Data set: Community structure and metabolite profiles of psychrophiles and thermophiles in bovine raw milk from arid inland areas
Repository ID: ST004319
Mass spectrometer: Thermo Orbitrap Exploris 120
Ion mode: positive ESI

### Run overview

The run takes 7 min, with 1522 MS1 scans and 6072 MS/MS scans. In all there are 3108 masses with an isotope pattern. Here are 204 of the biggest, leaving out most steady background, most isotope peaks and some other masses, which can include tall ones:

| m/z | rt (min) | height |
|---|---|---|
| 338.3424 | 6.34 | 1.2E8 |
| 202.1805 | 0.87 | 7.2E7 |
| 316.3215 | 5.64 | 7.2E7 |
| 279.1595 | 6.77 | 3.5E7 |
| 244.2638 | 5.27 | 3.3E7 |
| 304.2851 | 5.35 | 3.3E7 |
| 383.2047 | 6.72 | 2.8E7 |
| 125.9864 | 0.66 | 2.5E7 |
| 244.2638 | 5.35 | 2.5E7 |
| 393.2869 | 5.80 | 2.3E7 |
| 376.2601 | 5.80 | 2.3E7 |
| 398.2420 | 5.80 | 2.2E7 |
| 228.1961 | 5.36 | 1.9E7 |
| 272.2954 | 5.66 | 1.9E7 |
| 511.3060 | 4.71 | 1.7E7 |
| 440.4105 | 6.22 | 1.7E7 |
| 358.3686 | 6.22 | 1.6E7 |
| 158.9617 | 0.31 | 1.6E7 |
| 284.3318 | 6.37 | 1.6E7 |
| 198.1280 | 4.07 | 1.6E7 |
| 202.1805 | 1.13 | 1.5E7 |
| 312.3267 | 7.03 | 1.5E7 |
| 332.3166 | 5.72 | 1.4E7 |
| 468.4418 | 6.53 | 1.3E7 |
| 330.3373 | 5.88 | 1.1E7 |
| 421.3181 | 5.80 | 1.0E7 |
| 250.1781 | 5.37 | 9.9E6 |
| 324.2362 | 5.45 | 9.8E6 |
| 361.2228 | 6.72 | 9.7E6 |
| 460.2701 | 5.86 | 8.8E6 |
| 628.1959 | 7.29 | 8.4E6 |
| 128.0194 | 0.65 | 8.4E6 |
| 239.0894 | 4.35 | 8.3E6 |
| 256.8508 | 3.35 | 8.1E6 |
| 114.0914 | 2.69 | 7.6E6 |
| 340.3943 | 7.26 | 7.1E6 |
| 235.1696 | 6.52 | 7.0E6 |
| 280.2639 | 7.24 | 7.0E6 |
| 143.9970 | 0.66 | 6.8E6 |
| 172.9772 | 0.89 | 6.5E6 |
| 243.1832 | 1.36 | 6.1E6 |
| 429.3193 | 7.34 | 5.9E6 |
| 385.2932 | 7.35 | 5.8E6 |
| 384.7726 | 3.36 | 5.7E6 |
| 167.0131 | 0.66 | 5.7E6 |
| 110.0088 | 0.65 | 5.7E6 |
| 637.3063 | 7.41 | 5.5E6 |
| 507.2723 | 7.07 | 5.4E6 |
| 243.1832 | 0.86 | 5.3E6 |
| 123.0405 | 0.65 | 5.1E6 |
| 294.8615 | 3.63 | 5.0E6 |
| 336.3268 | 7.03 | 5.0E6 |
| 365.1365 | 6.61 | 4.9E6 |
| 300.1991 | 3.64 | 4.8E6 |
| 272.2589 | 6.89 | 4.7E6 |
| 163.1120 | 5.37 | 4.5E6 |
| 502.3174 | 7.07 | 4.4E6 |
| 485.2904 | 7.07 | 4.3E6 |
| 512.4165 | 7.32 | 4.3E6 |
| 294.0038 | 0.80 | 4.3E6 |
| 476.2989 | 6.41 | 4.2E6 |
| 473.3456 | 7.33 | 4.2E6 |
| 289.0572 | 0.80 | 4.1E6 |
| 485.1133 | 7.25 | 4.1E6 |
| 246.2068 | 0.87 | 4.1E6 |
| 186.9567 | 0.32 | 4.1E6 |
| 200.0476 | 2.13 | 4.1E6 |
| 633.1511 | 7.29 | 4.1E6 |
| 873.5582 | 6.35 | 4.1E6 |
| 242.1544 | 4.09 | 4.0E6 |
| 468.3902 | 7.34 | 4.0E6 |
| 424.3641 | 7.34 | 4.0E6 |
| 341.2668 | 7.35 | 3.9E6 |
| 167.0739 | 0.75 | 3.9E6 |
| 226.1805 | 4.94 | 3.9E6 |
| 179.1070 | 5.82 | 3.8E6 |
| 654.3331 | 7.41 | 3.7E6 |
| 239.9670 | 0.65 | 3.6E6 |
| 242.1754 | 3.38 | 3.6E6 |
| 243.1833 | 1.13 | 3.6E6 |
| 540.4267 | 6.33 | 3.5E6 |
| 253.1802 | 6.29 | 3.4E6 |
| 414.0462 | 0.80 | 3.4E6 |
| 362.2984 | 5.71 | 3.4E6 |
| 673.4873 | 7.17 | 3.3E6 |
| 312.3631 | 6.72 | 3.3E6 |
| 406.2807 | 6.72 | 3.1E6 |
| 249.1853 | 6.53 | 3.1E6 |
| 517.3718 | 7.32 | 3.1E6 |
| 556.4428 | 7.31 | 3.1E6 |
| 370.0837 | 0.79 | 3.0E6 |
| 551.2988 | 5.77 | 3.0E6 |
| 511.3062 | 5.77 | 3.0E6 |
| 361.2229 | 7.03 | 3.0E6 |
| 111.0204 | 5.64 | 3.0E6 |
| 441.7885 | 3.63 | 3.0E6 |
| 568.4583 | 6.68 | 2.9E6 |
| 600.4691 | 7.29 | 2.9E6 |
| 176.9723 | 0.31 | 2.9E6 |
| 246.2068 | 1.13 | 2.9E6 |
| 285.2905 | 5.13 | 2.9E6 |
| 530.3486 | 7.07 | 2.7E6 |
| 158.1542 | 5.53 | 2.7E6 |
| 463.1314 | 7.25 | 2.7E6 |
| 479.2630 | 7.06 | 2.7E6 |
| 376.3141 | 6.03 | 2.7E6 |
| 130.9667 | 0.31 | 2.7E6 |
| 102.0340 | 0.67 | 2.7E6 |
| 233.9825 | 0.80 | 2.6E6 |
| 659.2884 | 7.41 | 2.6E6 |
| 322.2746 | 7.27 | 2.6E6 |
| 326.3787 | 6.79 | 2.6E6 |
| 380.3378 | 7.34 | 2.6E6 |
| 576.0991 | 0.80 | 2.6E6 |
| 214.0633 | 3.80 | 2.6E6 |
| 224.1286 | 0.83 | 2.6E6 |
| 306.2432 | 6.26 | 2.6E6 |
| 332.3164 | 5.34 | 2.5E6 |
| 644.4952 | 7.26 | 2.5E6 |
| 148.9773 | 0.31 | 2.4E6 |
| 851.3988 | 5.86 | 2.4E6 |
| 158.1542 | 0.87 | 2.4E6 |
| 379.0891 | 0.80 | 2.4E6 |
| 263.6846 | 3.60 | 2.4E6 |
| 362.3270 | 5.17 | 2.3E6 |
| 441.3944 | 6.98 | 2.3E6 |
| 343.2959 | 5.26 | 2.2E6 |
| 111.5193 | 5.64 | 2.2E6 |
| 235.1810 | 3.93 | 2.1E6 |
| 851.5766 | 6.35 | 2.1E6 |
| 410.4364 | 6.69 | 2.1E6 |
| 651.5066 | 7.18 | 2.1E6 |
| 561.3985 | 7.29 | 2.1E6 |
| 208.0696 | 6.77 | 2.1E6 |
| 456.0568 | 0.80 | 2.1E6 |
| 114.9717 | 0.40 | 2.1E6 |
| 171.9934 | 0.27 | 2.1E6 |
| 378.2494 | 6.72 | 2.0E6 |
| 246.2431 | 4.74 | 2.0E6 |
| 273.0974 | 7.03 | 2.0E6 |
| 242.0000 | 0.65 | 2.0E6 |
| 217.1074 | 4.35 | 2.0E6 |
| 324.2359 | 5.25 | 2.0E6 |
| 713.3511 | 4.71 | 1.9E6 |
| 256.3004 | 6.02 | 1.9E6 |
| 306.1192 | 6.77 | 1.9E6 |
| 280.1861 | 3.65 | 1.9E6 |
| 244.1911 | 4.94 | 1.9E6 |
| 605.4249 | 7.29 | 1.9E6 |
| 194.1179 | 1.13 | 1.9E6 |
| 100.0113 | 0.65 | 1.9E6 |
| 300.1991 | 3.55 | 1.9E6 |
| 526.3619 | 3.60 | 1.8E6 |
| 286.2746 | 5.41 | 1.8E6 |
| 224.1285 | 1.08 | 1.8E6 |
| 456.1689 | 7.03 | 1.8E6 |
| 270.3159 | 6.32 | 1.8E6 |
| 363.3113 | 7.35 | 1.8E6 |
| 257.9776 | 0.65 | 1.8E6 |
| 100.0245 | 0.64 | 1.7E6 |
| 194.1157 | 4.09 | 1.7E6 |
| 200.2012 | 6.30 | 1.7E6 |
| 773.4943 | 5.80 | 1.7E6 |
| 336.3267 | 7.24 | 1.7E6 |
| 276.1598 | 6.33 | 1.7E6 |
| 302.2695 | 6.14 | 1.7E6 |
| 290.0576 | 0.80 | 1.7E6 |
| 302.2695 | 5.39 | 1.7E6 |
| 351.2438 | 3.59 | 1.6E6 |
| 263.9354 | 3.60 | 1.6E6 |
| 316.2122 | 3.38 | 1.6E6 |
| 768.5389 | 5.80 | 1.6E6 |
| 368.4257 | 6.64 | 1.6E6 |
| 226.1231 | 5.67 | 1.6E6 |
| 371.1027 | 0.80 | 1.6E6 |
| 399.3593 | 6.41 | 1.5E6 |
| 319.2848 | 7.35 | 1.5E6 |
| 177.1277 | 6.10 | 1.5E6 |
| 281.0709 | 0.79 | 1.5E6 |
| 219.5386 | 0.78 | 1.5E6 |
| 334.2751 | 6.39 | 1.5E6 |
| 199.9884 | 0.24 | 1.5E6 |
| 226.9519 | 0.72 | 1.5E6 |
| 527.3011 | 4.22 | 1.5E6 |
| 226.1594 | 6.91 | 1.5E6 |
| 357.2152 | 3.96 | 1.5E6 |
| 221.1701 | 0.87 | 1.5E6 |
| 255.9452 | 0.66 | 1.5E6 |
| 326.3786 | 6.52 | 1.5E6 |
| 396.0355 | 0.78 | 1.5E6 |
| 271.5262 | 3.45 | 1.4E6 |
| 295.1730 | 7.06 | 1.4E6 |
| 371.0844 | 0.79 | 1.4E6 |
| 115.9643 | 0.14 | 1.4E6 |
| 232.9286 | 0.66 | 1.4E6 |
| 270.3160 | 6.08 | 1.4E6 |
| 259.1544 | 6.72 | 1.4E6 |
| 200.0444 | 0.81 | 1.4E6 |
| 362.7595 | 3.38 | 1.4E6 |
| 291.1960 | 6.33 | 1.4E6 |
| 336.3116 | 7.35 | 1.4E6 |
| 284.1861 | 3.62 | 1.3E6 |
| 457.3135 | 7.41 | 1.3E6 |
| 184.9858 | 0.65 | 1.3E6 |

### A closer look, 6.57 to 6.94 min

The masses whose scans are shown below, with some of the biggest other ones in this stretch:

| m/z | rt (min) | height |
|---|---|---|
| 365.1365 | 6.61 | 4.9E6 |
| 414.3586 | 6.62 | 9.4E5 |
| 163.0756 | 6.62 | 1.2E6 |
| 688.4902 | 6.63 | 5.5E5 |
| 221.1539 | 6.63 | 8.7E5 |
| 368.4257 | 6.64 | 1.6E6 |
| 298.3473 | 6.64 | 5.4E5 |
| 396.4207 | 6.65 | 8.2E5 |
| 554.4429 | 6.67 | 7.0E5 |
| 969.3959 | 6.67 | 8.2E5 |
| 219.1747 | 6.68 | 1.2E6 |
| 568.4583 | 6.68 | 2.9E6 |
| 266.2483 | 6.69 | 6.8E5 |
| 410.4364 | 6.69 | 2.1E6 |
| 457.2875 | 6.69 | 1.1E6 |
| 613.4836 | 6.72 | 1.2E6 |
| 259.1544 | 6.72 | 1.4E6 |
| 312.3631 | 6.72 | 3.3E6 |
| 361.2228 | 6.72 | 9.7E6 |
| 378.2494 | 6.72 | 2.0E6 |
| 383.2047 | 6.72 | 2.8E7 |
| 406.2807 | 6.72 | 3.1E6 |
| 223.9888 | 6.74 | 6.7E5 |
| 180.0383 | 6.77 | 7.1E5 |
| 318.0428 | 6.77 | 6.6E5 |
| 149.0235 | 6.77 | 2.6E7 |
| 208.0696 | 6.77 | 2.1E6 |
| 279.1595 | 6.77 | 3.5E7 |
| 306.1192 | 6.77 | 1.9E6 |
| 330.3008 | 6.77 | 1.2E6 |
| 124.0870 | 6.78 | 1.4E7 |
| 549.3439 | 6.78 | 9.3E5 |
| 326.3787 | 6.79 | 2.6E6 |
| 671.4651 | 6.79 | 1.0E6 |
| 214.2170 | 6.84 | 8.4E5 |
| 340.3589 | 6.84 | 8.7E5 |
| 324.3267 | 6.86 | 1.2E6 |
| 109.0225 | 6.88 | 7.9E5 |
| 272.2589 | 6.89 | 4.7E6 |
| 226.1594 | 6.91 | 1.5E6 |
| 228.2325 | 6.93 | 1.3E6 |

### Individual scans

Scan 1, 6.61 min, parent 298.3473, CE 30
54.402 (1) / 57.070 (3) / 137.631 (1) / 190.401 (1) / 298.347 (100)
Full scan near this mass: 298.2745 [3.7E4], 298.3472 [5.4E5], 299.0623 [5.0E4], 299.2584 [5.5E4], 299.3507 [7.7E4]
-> Ion formula C20H44N+; adduct and structure open. A better scan would help confirm this.

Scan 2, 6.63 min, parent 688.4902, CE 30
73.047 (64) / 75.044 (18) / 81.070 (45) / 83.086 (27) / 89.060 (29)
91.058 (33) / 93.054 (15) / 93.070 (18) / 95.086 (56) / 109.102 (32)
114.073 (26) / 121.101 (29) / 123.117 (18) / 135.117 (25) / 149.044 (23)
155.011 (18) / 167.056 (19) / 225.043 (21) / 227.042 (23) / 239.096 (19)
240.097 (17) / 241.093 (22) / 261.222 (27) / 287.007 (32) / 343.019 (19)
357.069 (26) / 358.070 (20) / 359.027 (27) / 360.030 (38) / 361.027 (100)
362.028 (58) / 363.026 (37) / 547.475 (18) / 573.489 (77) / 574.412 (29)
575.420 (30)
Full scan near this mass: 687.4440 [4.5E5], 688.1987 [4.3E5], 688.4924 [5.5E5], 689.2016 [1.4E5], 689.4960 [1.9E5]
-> Best ion formula, uncertain: C37H71NO8P+. The spectrum may be mixed.

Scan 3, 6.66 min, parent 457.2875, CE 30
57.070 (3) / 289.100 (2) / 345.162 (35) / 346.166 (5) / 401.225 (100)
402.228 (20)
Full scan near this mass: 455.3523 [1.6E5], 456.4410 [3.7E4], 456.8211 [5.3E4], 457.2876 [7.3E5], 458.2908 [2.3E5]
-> Best ion formula, uncertain: C28H42O3P+.
Assigned peaks:
m/z 401.225 C24H34O3P+ (loss of C4H8)
m/z 345.162 C20H26O3P+
Structure candidates for C28H41O3P [M+H]+, most likely first:
CC(C)(C)c1cc(C(C)(C)C)c2op(O)oc3c(C(C)(C)C)cc(C(C)(C)C)cc3c2c1 (0.27)
something else (0.73)

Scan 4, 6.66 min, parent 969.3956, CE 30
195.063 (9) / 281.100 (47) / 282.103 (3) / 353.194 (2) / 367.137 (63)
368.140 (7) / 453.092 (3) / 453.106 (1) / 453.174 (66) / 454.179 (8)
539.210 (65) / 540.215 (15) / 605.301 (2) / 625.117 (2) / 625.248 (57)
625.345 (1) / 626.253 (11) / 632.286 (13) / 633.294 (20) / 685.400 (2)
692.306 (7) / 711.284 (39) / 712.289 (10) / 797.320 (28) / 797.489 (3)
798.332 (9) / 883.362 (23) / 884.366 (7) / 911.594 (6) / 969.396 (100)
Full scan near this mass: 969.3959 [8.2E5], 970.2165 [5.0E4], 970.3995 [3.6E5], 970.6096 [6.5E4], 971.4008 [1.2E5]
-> C44H66NaO22+; most likely C44H66O22 as [M+Na]+. No structure assigned.
Assigned peaks:
m/z 969.396 precursor
m/z 883.362 C42H59O20+
m/z 798.332 C38H54O18+•
m/z 797.320 C36H54NaO18+
m/z 711.284 C32H48NaO16+
m/z 692.306 C35H48O14+•
m/z 633.294 C24H50NaO17+
m/z 539.210 C24H36NaO12+
m/z 453.174 C20H30NaO10+
m/z 367.137 C16H24NaO8+
m/z 281.100 C12H18NaO6+
m/z 195.063 C8H12NaO4+
Structure candidates for C44H66O22 [M+Na]+, most likely first:
CC1CC(=O)OC(C)CC(=O)OC(C)CC(=O)OC(C)CC(=O)OC(C)CC(=O)OC(C)CC(=O)OC(C)CC(=O)OC(C)CC(=O)OC(C)CC(=O)OC(C)CC(=O)OC(C)CC(=O)O1 (in silico) (0.18)
something else (0.82)

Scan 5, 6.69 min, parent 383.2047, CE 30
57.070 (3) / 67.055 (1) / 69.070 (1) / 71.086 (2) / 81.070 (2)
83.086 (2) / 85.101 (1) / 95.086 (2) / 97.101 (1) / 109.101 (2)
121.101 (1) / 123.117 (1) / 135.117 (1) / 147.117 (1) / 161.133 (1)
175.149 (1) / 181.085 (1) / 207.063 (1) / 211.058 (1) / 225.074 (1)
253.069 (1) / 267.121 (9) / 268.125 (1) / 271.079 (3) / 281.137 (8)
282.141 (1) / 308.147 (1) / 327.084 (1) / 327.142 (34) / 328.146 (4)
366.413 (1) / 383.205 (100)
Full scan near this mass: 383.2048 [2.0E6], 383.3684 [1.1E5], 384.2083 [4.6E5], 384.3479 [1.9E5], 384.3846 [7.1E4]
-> Likely Tributyl citrate, CCCCOC(=O)CC(O)(CC(=O)OCCCC)C(=O)OCCCC (C18H32O7, [M+Na]+). Class: Carboxylic acids and derivatives.
Assigned peaks:
m/z 383.205 precursor
m/z 327.142 C14H24NaO7+ (loss of C4H8)
m/z 281.137 C13H22NaO5+
m/z 271.079 C10H16NaO7+
m/z 267.121 C12H20NaO5+
m/z 225.074 C9H14NaO5+
m/z 207.063 C9H12NaO4+
m/z 109.101 C8H13+
m/z 95.086 C7H11+
m/z 83.086 C6H11+
m/z 81.070 C6H9+
m/z 71.086 C5H11+
m/z 57.070 C4H9+ from *CCCC
Structure candidates for C18H32O7 [M+Na]+, most likely first:
Tributyl citrate, CCCCOC(=O)CC(O)(CC(=O)OCCCC)C(=O)OCCCC (0.86)
tris(2-methylpropyl) 2-hydroxypropane-1,2,3-tricarboxylate, CC(C)COC(=O)CC(O)(CC(=O)OCC(C)C)C(=O)OCC(C)C (0.06)
something else (0.08)

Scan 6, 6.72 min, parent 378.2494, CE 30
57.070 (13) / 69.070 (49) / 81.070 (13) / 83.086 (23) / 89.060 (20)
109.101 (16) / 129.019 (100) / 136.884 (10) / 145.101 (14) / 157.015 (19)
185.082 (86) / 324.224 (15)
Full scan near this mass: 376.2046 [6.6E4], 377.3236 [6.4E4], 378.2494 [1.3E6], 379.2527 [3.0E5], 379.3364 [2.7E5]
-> Comes out with scan 5, and together they fit one molecule, C18H32O7, as [M+Na]+ there and [M+NH4]+ here. Tentatively Tributyl citrate, CCCCOC(=O)CC(O)(CC(=O)OCCCC)C(=O)OCCCC (C18H32O7, [M+NH4]+). Class: Carboxylic acids and derivatives.
Assigned peaks:
m/z 185.082 C9H13O4+
m/z 145.101 C11H13+
m/z 129.019 C5H5O4+
m/z 109.101 C8H13+
m/z 89.060 C4H9O2+
m/z 83.086 C6H11+
m/z 81.070 C6H9+
m/z 69.070 C5H9+
m/z 57.070 C4H9+
Structure candidates for C18H32O7 [M+NH4]+, most likely first:
Tributyl citrate, CCCCOC(=O)CC(O)(CC(=O)OCCCC)C(=O)OCCCC (0.52)
tris(2-methylpropyl) 2-hydroxypropane-1,2,3-tricarboxylate, CC(C)COC(=O)CC(O)(CC(=O)OCC(C)C)C(=O)OCC(C)C (0.12)
dibutyl 2-(1-butylperoxyethenyl)-2-hydroxybutanedioate, C=C(OOCCCC)C(O)(CC(=O)OCCCC)C(=O)OCCCC (0.11)
CCCCCCCCOC(=O)CC(O)(CC(=O)OCCCC)C(=O)O (0.04)
tributyl 1-hydroxypropane-1,2,3-tricarboxylate, CCCCOC(=O)CC(C(=O)OCCCC)C(O)C(=O)OCCCC (0.03)
something else (0.18)

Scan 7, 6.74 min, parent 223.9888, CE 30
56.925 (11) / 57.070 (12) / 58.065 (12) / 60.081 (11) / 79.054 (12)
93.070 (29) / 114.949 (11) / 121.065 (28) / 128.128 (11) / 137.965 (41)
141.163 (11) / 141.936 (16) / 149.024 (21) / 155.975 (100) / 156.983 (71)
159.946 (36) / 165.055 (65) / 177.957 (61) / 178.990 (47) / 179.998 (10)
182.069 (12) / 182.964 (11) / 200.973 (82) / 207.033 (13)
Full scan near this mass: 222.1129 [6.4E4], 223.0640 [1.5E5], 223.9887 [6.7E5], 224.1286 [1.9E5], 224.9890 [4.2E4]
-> Reads as inorganic or metal-containing ion.

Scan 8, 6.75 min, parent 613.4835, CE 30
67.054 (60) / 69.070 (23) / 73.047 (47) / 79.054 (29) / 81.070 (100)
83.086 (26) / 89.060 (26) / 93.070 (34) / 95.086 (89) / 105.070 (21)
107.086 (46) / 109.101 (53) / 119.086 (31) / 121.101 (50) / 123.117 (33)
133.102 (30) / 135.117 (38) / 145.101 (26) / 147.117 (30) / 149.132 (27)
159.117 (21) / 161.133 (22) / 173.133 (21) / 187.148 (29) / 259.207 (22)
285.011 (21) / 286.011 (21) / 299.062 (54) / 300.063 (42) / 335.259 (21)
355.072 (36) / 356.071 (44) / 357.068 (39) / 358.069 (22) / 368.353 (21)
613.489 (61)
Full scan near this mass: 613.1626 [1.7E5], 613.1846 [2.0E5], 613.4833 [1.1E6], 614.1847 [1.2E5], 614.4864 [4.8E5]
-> Level 3: C39H64O5 | [M+H]+ | DG 18:3_18:3 or isomer. (diacylglycerol).
Assigned peaks:
m/z 613.489 precursor
m/z 187.148 C14H19+
m/z 173.133 C13H17+
m/z 161.133 C12H17+
m/z 159.117 C12H15+
m/z 149.132 C11H17+
m/z 147.117 C11H15+
m/z 145.101 C11H13+
m/z 135.117 C10H15+
m/z 133.102 C10H13+
m/z 123.117 C9H15+
m/z 121.101 C9H13+
m/z 119.086 C9H11+
m/z 109.101 C8H13+
m/z 107.086 C8H11+
m/z 105.070 C8H9+
m/z 95.086 C7H11+
m/z 93.070 C7H9+
m/z 83.086 C6H11+
m/z 81.070 C6H9+
m/z 79.054 C6H7+
m/z 69.070 C5H9+
m/z 67.054 C5H7+

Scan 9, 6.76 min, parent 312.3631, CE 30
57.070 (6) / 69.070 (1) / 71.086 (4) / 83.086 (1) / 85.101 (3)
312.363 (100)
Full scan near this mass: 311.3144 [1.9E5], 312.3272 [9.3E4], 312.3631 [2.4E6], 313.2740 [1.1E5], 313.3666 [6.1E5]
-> Best ion formula, uncertain: C21H46N+.
Assigned peaks:
m/z 312.363 precursor
m/z 85.101 C6H13+
m/z 83.086 C6H11+
m/z 71.086 C5H11+
m/z 69.070 C5H9+
m/z 57.070 C4H9+

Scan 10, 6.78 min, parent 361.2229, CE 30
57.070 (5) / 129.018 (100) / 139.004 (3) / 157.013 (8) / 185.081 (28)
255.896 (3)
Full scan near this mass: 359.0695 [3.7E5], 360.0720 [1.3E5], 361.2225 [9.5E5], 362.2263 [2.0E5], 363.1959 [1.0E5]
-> Comes out with scan 5, and the two masses fit one molecule, C18H32O7, as [M+Na]+ there and [M+H]+ here. Neutral formula C18H32O7 ([M+H]+); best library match Tributyl citrate, SMILES CCCCOC(=O)CC(O)(CC(=O)OCCCC)C(=O)OCCCC.
Assigned peaks:
m/z 185.081 C9H13O4+
m/z 157.013 C6H5O5+
m/z 129.018 C5H5O4+
m/z 57.070 C4H9+ from *CCCC

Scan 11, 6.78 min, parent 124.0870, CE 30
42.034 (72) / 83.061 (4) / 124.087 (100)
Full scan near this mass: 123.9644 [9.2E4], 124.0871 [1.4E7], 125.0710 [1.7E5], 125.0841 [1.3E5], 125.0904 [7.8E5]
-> C6H10N3+; most likely C6H9N3 as [M+H]+. No structure assigned.
Assigned peaks:
m/z 124.087 precursor
m/z 83.061 C4H7N2+ (loss of C2H3N)
m/z 42.034 C2H4N+ (loss of C4H6N2)
Structure candidates for C6H9N3 [M+H]+, most likely first:
2,4,6-trimethyl-1,3,5-triazine, Cc1nc(C)nc(C)n1 (0.43)
3,3'-Iminobispropanenitrile, N#CCCNCCC#N (0.10)
2,5-dimethylpyrimidin-4-amine, Cc1ncc(C)c(N)n1 (0.03)
something else (0.44)

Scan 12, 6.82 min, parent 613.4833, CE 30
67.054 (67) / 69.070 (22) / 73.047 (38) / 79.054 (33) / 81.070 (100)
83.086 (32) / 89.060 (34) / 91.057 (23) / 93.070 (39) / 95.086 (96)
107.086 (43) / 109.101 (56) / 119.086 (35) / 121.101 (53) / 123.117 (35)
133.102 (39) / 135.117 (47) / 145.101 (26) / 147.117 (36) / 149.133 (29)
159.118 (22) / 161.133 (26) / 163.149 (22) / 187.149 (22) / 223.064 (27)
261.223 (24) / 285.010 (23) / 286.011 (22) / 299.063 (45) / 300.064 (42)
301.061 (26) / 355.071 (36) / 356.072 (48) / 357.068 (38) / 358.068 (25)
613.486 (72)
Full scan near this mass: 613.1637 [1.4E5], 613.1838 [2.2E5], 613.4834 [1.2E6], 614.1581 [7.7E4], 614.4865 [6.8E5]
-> Ion formula C39H65O5+; adduct and structure open. Class: Glycerolipids.
Assigned peaks:
m/z 613.486 precursor
m/z 187.149 C14H19+
m/z 163.149 C12H19+
m/z 161.133 C12H17+
m/z 159.118 C12H15+
m/z 149.133 C11H17+
m/z 147.117 C11H15+
m/z 145.101 C11H13+
m/z 135.117 C10H15+
m/z 133.102 C10H13+
m/z 123.117 C9H15+
m/z 121.101 C9H13+
m/z 119.086 C9H11+
m/z 109.101 C8H13+
m/z 107.086 C8H11+
m/z 95.086 C7H11+
m/z 93.070 C7H9+
m/z 83.086 C6H11+
m/z 81.070 C6H9+
m/z 79.054 C6H7+
m/z 69.070 C5H9+
m/z 67.054 C5H7+

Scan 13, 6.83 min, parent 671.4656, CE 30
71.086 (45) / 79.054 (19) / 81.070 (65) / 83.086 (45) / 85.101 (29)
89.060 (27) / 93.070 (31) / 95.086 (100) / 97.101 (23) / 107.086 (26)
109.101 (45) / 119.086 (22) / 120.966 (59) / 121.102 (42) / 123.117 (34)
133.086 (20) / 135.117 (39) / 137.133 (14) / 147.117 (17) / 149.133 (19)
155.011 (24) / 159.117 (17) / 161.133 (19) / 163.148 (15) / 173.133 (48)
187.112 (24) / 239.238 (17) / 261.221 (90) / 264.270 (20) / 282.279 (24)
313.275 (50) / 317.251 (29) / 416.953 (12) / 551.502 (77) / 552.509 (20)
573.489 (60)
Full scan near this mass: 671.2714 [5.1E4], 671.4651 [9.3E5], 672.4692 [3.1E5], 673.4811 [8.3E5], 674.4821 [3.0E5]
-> C37H68O8P+; most likely C37H67O8P as [M+H]+. No structure assigned. Class: Glycerophospholipids.
Assigned peaks:
m/z 573.489 C37H65O4+ (loss of H3PO4)
m/z 313.275 C19H37O3+
m/z 261.221 C18H29O+
m/z 239.238 C16H31O+
m/z 187.112 C13H15O+
m/z 173.133 C13H17+
m/z 163.148 C12H19+
m/z 161.133 C12H17+
m/z 159.117 C12H15+
m/z 155.011 C3H8O5P+
m/z 149.133 C11H17+
m/z 147.117 C11H15+
m/z 137.133 C10H17+
m/z 135.117 C10H15+
m/z 123.117 C9H15+
m/z 121.102 C9H13+
m/z 119.086 C9H11+
m/z 109.101 C8H13+
m/z 107.086 C8H11+
m/z 97.101 C7H13+
m/z 95.086 C7H11+
m/z 93.070 C7H9+
m/z 85.101 C6H13+
m/z 83.086 C6H11+
m/z 81.070 C6H9+
m/z 79.054 C6H7+
m/z 71.086 C5H11+

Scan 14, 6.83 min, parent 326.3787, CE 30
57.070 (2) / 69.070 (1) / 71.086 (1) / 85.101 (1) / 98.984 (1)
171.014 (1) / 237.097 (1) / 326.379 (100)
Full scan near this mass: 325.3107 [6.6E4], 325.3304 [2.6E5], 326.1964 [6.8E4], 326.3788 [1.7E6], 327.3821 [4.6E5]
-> Ion formula C22H48N+; adduct and structure open. Class: Organonitrogen compounds.
Assigned peaks:
m/z 326.379 precursor
m/z 85.101 C6H13+
m/z 71.086 C5H11+
m/z 69.070 C5H9+
m/z 57.070 C4H9+

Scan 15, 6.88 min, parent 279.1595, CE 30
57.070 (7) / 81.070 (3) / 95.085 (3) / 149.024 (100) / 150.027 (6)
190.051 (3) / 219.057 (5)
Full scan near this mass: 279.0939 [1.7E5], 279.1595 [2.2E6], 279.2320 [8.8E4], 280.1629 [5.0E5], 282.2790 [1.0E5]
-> [M+H]+ of C16H22O4; a weak lead is Dibutyl phthalate, CCCCOC(=O)c1ccccc1C(=O)OCCCC or something close to it. Class: Benzene and substituted derivatives.
Assigned peaks:
m/z 149.024 C8H5O3+
m/z 57.070 C4H9+

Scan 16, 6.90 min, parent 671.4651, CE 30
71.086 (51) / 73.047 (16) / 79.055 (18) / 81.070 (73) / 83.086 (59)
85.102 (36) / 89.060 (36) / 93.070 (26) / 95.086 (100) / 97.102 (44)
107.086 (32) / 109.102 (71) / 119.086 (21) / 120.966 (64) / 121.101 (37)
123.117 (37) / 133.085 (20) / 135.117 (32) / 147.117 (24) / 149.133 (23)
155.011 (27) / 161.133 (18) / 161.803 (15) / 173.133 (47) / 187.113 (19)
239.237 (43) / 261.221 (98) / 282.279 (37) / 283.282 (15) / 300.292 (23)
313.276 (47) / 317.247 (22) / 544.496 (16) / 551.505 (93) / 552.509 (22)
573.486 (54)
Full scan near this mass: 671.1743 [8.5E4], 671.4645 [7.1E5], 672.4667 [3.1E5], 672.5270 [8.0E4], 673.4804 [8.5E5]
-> C37H68O8P+; most likely C37H67O8P as [M+H]+. No structure assigned. Class: Glycerophospholipids.
Assigned peaks:
m/z 551.505 C35H67O4+
m/z 239.237 C16H31O+
m/z 187.113 C13H15O+
m/z 173.133 C13H17+
m/z 161.133 C12H17+
m/z 155.011 C3H8O5P+
m/z 149.133 C11H17+
m/z 147.117 C11H15+
m/z 135.117 C10H15+
m/z 123.117 C9H15+
m/z 121.101 C9H13+
m/z 119.086 C9H11+
m/z 109.102 C8H13+
m/z 107.086 C8H11+
m/z 97.102 C7H13+
m/z 95.086 C7H11+
m/z 93.070 C7H9+
m/z 85.102 C6H13+
m/z 83.086 C6H11+
m/z 81.070 C6H9+
m/z 79.055 C6H7+
m/z 71.086 C5H11+

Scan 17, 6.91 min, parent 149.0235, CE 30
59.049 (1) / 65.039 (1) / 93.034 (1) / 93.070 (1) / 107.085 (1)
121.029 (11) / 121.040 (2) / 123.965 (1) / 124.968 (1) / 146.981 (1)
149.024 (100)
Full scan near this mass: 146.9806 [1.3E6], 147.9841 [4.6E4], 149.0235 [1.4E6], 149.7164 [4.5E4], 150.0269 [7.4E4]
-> Appears at about the same time as scan 15, whose fragments include this mass, so it may be a piece formed before the scan. Without that clue: Ion formula C8H5O3+; adduct and structure open. May be an in-source fragment.
Assigned peaks:
m/z 149.024 precursor
m/z 121.029 C7H5O2+ (loss of CO)
m/z 93.034 C6H5O+ (loss of C2O2)
m/z 65.039 C5H5+ (loss of C3O3)

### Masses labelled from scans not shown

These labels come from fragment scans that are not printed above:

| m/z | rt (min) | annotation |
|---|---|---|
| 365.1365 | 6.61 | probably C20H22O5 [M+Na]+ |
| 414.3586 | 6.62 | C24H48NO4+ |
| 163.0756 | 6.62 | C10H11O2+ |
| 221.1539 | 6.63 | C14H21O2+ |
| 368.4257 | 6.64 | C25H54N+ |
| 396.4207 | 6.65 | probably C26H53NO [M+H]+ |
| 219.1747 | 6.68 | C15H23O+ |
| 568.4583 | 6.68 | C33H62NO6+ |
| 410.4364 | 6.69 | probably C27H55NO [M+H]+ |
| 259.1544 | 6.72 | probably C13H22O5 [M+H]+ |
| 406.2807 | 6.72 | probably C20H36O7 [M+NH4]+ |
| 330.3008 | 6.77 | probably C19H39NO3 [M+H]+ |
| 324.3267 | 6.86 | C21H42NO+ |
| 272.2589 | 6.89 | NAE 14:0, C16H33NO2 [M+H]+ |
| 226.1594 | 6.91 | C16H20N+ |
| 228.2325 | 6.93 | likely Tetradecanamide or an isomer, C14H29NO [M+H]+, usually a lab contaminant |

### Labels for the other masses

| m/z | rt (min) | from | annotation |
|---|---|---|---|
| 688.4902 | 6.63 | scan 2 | tentatively C37H71NO8P+ (the spectrum may be mixed) |
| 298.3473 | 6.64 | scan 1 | probably C20H44N+ |
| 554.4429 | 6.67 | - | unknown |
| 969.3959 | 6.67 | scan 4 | probably C44H66O22 [M+Na]+ |
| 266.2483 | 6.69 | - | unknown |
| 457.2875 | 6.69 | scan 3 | tentatively C28H42O3P+ |
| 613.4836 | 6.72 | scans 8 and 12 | tentatively DG 18:3_18:3 or an isomer, C39H64O5 [M+H]+ |
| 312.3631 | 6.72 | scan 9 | tentatively C21H46N+ |
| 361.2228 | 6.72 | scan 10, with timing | probably [M+H]+ of the molecule that gives 383.2047 (likely Tributyl citrate), usually a lab contaminant |
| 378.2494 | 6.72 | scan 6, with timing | probably [M+NH4]+ of the molecule that gives 383.2047 (likely Tributyl citrate), usually a lab contaminant |
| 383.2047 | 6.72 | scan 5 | likely Tributyl citrate, C18H32O7 [M+Na]+, usually a lab contaminant |
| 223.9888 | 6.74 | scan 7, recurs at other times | probably an inorganic or metal-containing ion (perhaps background, or a peak's tail) |
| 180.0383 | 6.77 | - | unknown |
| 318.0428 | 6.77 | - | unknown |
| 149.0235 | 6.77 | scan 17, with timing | C8H5O3+, probably an in-source fragment of the molecule that gives 279.1595 (tentatively Dibutyl phthalate or an isomer), usually a lab contaminant |
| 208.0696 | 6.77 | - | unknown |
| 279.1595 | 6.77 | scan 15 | tentatively Dibutyl phthalate or an isomer, C16H22O4 [M+H]+, usually a lab contaminant |
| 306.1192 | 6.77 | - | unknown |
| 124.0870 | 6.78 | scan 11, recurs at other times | probably C6H9N3 [M+H]+ (perhaps background, or a peak's tail) |
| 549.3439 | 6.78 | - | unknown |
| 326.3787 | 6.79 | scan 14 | C22H48N+ |
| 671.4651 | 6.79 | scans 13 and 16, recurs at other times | probably C37H67O8P [M+H]+ (perhaps background, or a peak's tail) |
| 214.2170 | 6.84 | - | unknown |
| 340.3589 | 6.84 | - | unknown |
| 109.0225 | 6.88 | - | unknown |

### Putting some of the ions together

- At 6.72 min, 3 masses probably come from one molecule, likely Tributyl citrate (C18H32O7), usually a lab contaminant: 383.2047 [M+Na]+, 361.2228 [M+H]+ and 378.2494 [M+NH4]+.
- At 6.77 min, 2 masses probably come from one molecule, tentatively Dibutyl phthalate or an isomer (C16H22O4), usually a lab contaminant: 279.1595 [M+H]+ and 149.0235 fragment.